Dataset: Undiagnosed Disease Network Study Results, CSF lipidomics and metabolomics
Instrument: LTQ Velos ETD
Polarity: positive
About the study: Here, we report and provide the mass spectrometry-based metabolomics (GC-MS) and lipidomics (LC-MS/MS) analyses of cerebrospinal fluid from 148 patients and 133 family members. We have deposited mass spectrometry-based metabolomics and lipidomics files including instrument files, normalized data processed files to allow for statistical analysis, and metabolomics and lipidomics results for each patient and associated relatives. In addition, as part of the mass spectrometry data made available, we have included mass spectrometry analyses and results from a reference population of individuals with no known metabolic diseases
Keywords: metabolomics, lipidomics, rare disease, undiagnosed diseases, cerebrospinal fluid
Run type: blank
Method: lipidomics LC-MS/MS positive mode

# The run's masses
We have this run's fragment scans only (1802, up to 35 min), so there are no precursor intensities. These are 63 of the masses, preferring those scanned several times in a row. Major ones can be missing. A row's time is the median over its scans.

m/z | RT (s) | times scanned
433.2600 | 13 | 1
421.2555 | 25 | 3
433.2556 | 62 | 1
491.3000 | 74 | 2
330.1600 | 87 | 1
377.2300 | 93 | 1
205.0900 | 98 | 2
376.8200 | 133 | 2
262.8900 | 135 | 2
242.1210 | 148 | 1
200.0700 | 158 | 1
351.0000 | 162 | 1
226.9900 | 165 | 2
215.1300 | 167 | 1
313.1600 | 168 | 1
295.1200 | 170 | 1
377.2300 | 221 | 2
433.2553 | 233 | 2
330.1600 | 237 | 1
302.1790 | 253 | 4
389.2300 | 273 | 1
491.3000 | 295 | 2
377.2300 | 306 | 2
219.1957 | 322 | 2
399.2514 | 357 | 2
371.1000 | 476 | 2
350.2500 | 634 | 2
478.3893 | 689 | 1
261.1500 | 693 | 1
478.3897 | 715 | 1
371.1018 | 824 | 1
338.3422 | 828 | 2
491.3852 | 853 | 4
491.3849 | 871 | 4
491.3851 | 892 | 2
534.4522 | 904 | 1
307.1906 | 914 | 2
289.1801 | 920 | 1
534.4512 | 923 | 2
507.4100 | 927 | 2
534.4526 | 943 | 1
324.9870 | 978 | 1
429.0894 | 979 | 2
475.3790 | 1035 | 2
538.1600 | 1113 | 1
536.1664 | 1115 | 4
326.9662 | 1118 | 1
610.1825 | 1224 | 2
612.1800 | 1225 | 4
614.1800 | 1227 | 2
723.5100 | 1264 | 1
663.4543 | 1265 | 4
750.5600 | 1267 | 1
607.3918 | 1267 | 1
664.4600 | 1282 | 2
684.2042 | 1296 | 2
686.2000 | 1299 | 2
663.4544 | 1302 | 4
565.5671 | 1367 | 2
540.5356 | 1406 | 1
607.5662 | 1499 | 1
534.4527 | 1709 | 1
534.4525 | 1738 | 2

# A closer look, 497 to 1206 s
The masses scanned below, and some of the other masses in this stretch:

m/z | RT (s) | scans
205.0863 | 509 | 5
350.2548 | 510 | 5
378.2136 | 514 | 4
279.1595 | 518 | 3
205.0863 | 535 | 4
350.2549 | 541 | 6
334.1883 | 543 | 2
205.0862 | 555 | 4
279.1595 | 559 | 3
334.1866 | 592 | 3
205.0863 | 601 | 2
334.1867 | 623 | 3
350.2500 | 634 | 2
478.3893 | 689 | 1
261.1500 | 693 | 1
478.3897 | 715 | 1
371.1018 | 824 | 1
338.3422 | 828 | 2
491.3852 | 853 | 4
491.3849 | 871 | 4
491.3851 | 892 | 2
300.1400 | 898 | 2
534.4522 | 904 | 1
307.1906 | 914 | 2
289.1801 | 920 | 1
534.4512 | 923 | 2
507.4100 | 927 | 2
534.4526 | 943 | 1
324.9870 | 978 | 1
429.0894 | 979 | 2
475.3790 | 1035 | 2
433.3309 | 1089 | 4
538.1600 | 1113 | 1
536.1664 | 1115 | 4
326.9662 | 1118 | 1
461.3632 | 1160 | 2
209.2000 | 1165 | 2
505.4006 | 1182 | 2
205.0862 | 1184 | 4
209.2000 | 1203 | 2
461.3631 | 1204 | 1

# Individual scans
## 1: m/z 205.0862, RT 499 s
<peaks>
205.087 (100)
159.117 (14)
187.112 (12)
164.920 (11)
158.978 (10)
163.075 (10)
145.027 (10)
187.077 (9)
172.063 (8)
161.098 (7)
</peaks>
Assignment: Tentative composition C12H13O3+.

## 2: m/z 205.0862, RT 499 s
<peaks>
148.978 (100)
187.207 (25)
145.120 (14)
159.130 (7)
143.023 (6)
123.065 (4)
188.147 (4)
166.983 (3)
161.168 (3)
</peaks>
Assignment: Tentative composition C12H13O3+. A better scan would help confirm this. Some main peaks are unassigned, so the spectrum may be mixed.

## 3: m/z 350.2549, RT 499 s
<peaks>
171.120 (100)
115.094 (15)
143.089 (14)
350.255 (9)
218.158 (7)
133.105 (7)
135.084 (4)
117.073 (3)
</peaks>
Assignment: Candidate ion formulas, none certain: C18H40NOS2+, score 0.10.

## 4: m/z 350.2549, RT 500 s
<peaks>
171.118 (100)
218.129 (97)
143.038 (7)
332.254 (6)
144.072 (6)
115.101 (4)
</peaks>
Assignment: Small ions: 171.118 C13H15+. Candidate ion formulas, none certain: C17H36NO6+, score 0.36.

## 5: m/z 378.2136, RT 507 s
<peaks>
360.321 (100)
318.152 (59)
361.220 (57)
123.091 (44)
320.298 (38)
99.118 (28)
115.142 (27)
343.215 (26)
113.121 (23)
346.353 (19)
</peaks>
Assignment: Small ions: 99.118 C7H15+.

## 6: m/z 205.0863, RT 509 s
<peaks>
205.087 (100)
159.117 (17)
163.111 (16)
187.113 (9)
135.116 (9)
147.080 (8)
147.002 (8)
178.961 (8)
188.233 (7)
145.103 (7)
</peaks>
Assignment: Tentative composition C12H13O3+. A better scan would help confirm this.

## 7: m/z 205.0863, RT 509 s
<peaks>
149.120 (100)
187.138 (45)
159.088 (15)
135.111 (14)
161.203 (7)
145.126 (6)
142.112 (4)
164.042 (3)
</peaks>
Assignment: Tentative composition C12H13O3+. A better scan would help confirm this. Some main peaks are unassigned, so the spectrum may be mixed.

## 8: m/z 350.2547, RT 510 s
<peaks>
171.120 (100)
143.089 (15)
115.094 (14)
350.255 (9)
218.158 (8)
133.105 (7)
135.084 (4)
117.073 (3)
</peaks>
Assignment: Candidate ion formulas, none certain: C21H36NOS+, score 0.14.

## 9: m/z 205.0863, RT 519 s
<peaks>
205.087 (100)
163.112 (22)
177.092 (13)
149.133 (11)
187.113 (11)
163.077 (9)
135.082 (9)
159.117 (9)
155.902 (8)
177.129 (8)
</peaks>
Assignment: Tentative composition C12H13O3+. A better scan would help confirm this.

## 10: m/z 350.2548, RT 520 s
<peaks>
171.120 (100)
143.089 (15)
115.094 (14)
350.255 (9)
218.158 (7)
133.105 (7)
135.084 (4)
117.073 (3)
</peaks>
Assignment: Candidate ion formulas, none certain: C21H36NOS+, score 0.14.

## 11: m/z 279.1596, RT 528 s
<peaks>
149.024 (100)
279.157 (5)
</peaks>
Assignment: C16H23O4+; most likely C16H22O4 as [M+H]+. No structure assigned. Likely class: Benzene and substituted derivatives.
Assigned peaks: 149.024 C8H5O3+; 279.157 precursor
Candidates for C16H22O4 [M+H]+, with the chance of each: Dibutyl phthalate, CCCCOC(=O)c1ccccc1C(=O)OCCCC (0.26); Diisobutyl phthalate, CC(C)COC(=O)c1ccccc1C(=O)OCC(C)C (0.05); Octyl hydrogen phthalate, CCCCCCCCOC(=O)c1ccccc1C(=O)O (0.05); other (0.64)

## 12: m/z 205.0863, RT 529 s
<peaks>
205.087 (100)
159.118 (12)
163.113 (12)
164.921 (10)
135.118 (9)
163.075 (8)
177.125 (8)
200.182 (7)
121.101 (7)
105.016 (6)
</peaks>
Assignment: Tentative composition C12H13O3+. A better scan would help confirm this.

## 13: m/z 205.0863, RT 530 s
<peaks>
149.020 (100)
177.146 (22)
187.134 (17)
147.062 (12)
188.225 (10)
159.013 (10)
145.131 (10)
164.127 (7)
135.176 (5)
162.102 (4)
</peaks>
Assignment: Tentative composition C12H13O3+. A better scan would help confirm this. Some main peaks are unassigned, so the spectrum may be mixed.

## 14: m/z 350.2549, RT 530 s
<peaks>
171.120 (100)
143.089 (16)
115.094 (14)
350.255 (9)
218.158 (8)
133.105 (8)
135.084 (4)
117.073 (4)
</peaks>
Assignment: Candidate ion formulas, none certain: C18H40NOS2+, score 0.13.

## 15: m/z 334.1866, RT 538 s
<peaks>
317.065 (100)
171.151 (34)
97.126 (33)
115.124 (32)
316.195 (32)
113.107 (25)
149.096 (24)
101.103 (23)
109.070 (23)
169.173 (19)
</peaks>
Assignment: Small ions: 115.124 C6H15N2+, 113.107 C6H13N2+.

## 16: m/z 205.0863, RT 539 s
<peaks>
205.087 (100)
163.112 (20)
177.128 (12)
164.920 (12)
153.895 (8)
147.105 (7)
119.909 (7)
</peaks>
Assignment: Tentative composition C12H13O3+. A better scan would help confirm this.

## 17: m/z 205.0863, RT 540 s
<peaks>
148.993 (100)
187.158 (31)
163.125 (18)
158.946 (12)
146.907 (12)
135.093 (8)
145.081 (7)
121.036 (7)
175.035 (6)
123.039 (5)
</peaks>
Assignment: Tentative composition C12H13O3+. A better scan would help confirm this. Some main peaks are unassigned, so the spectrum may be mixed.

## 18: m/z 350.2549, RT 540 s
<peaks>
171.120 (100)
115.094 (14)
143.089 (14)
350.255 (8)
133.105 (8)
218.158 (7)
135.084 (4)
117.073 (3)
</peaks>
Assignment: Candidate ion formulas, none certain: C18H40NOS2+, score 0.10.

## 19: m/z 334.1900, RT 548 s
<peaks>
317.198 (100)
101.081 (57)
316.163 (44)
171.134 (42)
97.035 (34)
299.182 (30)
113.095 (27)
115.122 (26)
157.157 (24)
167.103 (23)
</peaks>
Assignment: Small ions: 115.122 C6H15N2+, 101.081 C3H9N4+.

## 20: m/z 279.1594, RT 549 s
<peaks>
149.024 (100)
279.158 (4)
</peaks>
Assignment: C16H23O4+; most likely C16H22O4 as [M+H]+. No structure assigned.
Assigned peaks: 149.024 C8H5O3+; 279.158 precursor
Candidates for C16H22O4 [M+H]+, with the chance of each: Diisobutyl phthalate, CC(C)COC(=O)c1ccccc1C(=O)OCC(C)C (0.15); Dibutyl phthalate, CCCCOC(=O)c1ccccc1C(=O)OCCCC (0.06); Octyl hydrogen phthalate, CCCCCCCCOC(=O)c1ccccc1C(=O)O (0.06); other (0.73)

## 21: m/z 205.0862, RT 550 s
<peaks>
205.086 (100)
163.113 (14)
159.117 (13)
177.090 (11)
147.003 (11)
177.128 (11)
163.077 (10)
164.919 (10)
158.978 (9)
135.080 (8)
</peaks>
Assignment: Tentative composition C12H13O3+. A better scan would help confirm this.

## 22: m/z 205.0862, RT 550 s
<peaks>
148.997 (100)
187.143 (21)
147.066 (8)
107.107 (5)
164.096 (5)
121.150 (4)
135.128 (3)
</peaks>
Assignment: Tentative composition C12H13O3+. A better scan would help confirm this. Some main peaks are unassigned, so the spectrum may be mixed.

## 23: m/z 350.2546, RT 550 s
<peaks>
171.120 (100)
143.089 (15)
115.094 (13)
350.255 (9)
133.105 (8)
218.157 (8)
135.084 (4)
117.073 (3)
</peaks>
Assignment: Candidate ion formulas, none certain: C21H36NOS+, score 0.18.

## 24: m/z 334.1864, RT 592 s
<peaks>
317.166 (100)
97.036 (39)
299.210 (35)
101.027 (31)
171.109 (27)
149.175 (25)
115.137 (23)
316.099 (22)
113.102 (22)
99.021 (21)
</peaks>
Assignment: No annotation.

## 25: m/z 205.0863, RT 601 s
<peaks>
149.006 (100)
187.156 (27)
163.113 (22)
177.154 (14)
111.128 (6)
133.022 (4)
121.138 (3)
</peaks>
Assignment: Tentative composition C12H13O3+. A better scan would help confirm this. Some main peaks are unassigned, so the spectrum may be mixed.

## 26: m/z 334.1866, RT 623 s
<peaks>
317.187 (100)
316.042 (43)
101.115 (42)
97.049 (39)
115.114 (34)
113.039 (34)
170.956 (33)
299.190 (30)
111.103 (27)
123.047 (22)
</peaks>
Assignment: Small ions: 113.039 C9H5+.

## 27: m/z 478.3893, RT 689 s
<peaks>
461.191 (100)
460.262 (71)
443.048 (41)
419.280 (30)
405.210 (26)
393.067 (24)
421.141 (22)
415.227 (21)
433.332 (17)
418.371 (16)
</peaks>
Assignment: Losses from the precursor: C2H7N to 433.332, C2H4O2 to 418.371.

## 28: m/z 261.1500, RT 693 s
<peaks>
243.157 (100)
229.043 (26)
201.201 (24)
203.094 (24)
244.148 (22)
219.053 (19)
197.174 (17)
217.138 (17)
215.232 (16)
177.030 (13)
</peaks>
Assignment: Tentative composition C16H21O3+. This ion alone may not settle the call. Some main peaks are unassigned, so the spectrum may be mixed.

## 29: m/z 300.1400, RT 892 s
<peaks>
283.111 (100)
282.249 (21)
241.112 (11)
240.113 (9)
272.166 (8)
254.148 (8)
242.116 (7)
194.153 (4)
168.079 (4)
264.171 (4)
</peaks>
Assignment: Candidate ion formulas, none certain: C13H22N3O3S+, score 0.10.

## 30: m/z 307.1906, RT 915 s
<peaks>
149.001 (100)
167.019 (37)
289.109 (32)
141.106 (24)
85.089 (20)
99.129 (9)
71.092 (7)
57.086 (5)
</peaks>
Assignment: Tentative composition C18H27O4+. A better scan would help confirm this. Some main peaks are unassigned, so the spectrum may be mixed.

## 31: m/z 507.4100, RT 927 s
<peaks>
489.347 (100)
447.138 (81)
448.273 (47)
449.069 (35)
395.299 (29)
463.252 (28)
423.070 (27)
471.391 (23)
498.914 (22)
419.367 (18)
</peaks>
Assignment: Losses from the precursor: 2 H2O to 471.391.

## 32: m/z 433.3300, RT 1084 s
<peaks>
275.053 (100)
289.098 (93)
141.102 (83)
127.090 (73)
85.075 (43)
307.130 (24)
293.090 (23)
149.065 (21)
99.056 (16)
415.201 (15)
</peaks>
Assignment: Small ions: 99.056 C4H7N2O+, 85.075 C4H9N2+.

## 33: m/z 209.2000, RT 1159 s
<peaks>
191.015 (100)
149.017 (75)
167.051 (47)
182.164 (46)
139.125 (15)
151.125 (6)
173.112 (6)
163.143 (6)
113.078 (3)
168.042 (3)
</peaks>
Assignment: Tentative composition C13H25N2+. A better scan would help confirm this. Some main peaks are unassigned, so the spectrum may be mixed.

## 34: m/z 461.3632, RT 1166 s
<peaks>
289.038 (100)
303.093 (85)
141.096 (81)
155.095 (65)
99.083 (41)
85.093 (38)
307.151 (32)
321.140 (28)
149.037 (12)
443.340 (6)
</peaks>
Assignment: The ion is C29H49O4+. A better scan would help confirm this. Some main peaks are unassigned, so the spectrum may be mixed.

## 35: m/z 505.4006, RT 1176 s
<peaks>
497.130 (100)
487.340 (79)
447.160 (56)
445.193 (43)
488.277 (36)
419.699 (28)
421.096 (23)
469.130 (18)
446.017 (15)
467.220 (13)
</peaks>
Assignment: Tentative composition C30H53N2O4+. A better scan would help confirm this. Some main peaks are unassigned, so the spectrum may be mixed.

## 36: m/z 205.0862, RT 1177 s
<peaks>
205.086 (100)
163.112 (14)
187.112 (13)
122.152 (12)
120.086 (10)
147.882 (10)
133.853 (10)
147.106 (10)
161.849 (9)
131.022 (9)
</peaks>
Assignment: Tentative composition C12H13O3+. A better scan would help confirm this.

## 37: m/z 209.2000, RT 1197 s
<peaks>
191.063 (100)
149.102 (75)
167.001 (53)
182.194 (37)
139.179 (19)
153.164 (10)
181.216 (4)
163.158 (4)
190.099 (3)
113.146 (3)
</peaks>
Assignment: Tentative composition C13H25N2+. A better scan would help confirm this. Some main peaks are unassigned, so the spectrum may be mixed.

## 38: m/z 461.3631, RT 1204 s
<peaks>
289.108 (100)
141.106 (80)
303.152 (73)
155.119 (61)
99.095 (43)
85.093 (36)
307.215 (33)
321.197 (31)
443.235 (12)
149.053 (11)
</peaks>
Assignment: Tentative composition C29H49O4+. A better scan would help confirm this. Some main peaks are unassigned, so the spectrum may be mixed.

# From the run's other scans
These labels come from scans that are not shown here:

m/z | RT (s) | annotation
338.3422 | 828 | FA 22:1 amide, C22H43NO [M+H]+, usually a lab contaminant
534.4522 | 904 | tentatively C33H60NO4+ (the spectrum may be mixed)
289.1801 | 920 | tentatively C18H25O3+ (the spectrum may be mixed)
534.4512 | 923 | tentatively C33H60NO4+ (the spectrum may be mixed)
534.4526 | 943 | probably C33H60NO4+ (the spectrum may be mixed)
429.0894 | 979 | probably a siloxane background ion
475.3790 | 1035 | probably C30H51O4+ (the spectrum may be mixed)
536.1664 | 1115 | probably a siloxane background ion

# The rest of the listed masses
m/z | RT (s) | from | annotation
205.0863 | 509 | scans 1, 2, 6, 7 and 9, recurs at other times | tentatively C12H13O3+ (perhaps background, or a peak's tail)
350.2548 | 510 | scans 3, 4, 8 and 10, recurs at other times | unknown (perhaps background, or a peak's tail)
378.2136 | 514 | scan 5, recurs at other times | unknown (perhaps background, or a peak's tail)
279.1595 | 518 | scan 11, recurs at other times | probably C16H22O4 [M+H]+ (perhaps background, or a peak's tail)
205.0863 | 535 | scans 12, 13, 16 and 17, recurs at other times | tentatively C12H13O3+ (perhaps background, or a peak's tail)
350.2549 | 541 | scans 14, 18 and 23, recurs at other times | unknown (perhaps background, or a peak's tail)
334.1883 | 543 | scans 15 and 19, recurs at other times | unknown (perhaps background, or a peak's tail)
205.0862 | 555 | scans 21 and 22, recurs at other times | tentatively C12H13O3+ (perhaps background, or a peak's tail)
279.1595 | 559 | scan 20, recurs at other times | probably C16H22O4 [M+H]+ (perhaps background, or a peak's tail)
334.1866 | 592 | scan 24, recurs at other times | unknown (perhaps background, or a peak's tail)
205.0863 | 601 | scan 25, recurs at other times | tentatively C12H13O3+ (the spectrum may be mixed) (perhaps background, or a peak's tail)
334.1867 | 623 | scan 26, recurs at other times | unknown (perhaps background, or a peak's tail)
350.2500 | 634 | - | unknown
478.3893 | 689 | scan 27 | unknown
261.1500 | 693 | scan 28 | tentatively C16H21O3+ (the spectrum may be mixed)
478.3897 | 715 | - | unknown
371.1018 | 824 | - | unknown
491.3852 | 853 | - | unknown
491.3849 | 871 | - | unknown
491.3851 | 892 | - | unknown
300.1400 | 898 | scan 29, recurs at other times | unknown (perhaps background, or a peak's tail)
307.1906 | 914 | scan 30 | tentatively C18H27O4+ (the spectrum may be mixed)
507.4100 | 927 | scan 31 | unknown
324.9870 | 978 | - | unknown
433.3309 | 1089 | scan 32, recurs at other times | unknown (perhaps background, or a peak's tail)
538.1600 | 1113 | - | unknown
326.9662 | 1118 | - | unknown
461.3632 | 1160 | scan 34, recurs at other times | probably C29H49O4+ (the spectrum may be mixed) (perhaps background, or a peak's tail)
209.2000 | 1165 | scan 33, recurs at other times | tentatively C13H25N2+ (the spectrum may be mixed) (perhaps background, or a peak's tail)
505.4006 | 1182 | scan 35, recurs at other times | tentatively C30H53N2O4+ (the spectrum may be mixed) (perhaps background, or a peak's tail)
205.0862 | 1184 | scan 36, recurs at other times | tentatively C12H13O3+ (perhaps background, or a peak's tail)
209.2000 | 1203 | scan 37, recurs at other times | tentatively C13H25N2+ (the spectrum may be mixed) (perhaps background, or a peak's tail)
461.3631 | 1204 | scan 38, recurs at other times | tentatively C29H49O4+ (the spectrum may be mixed) (perhaps background, or a peak's tail)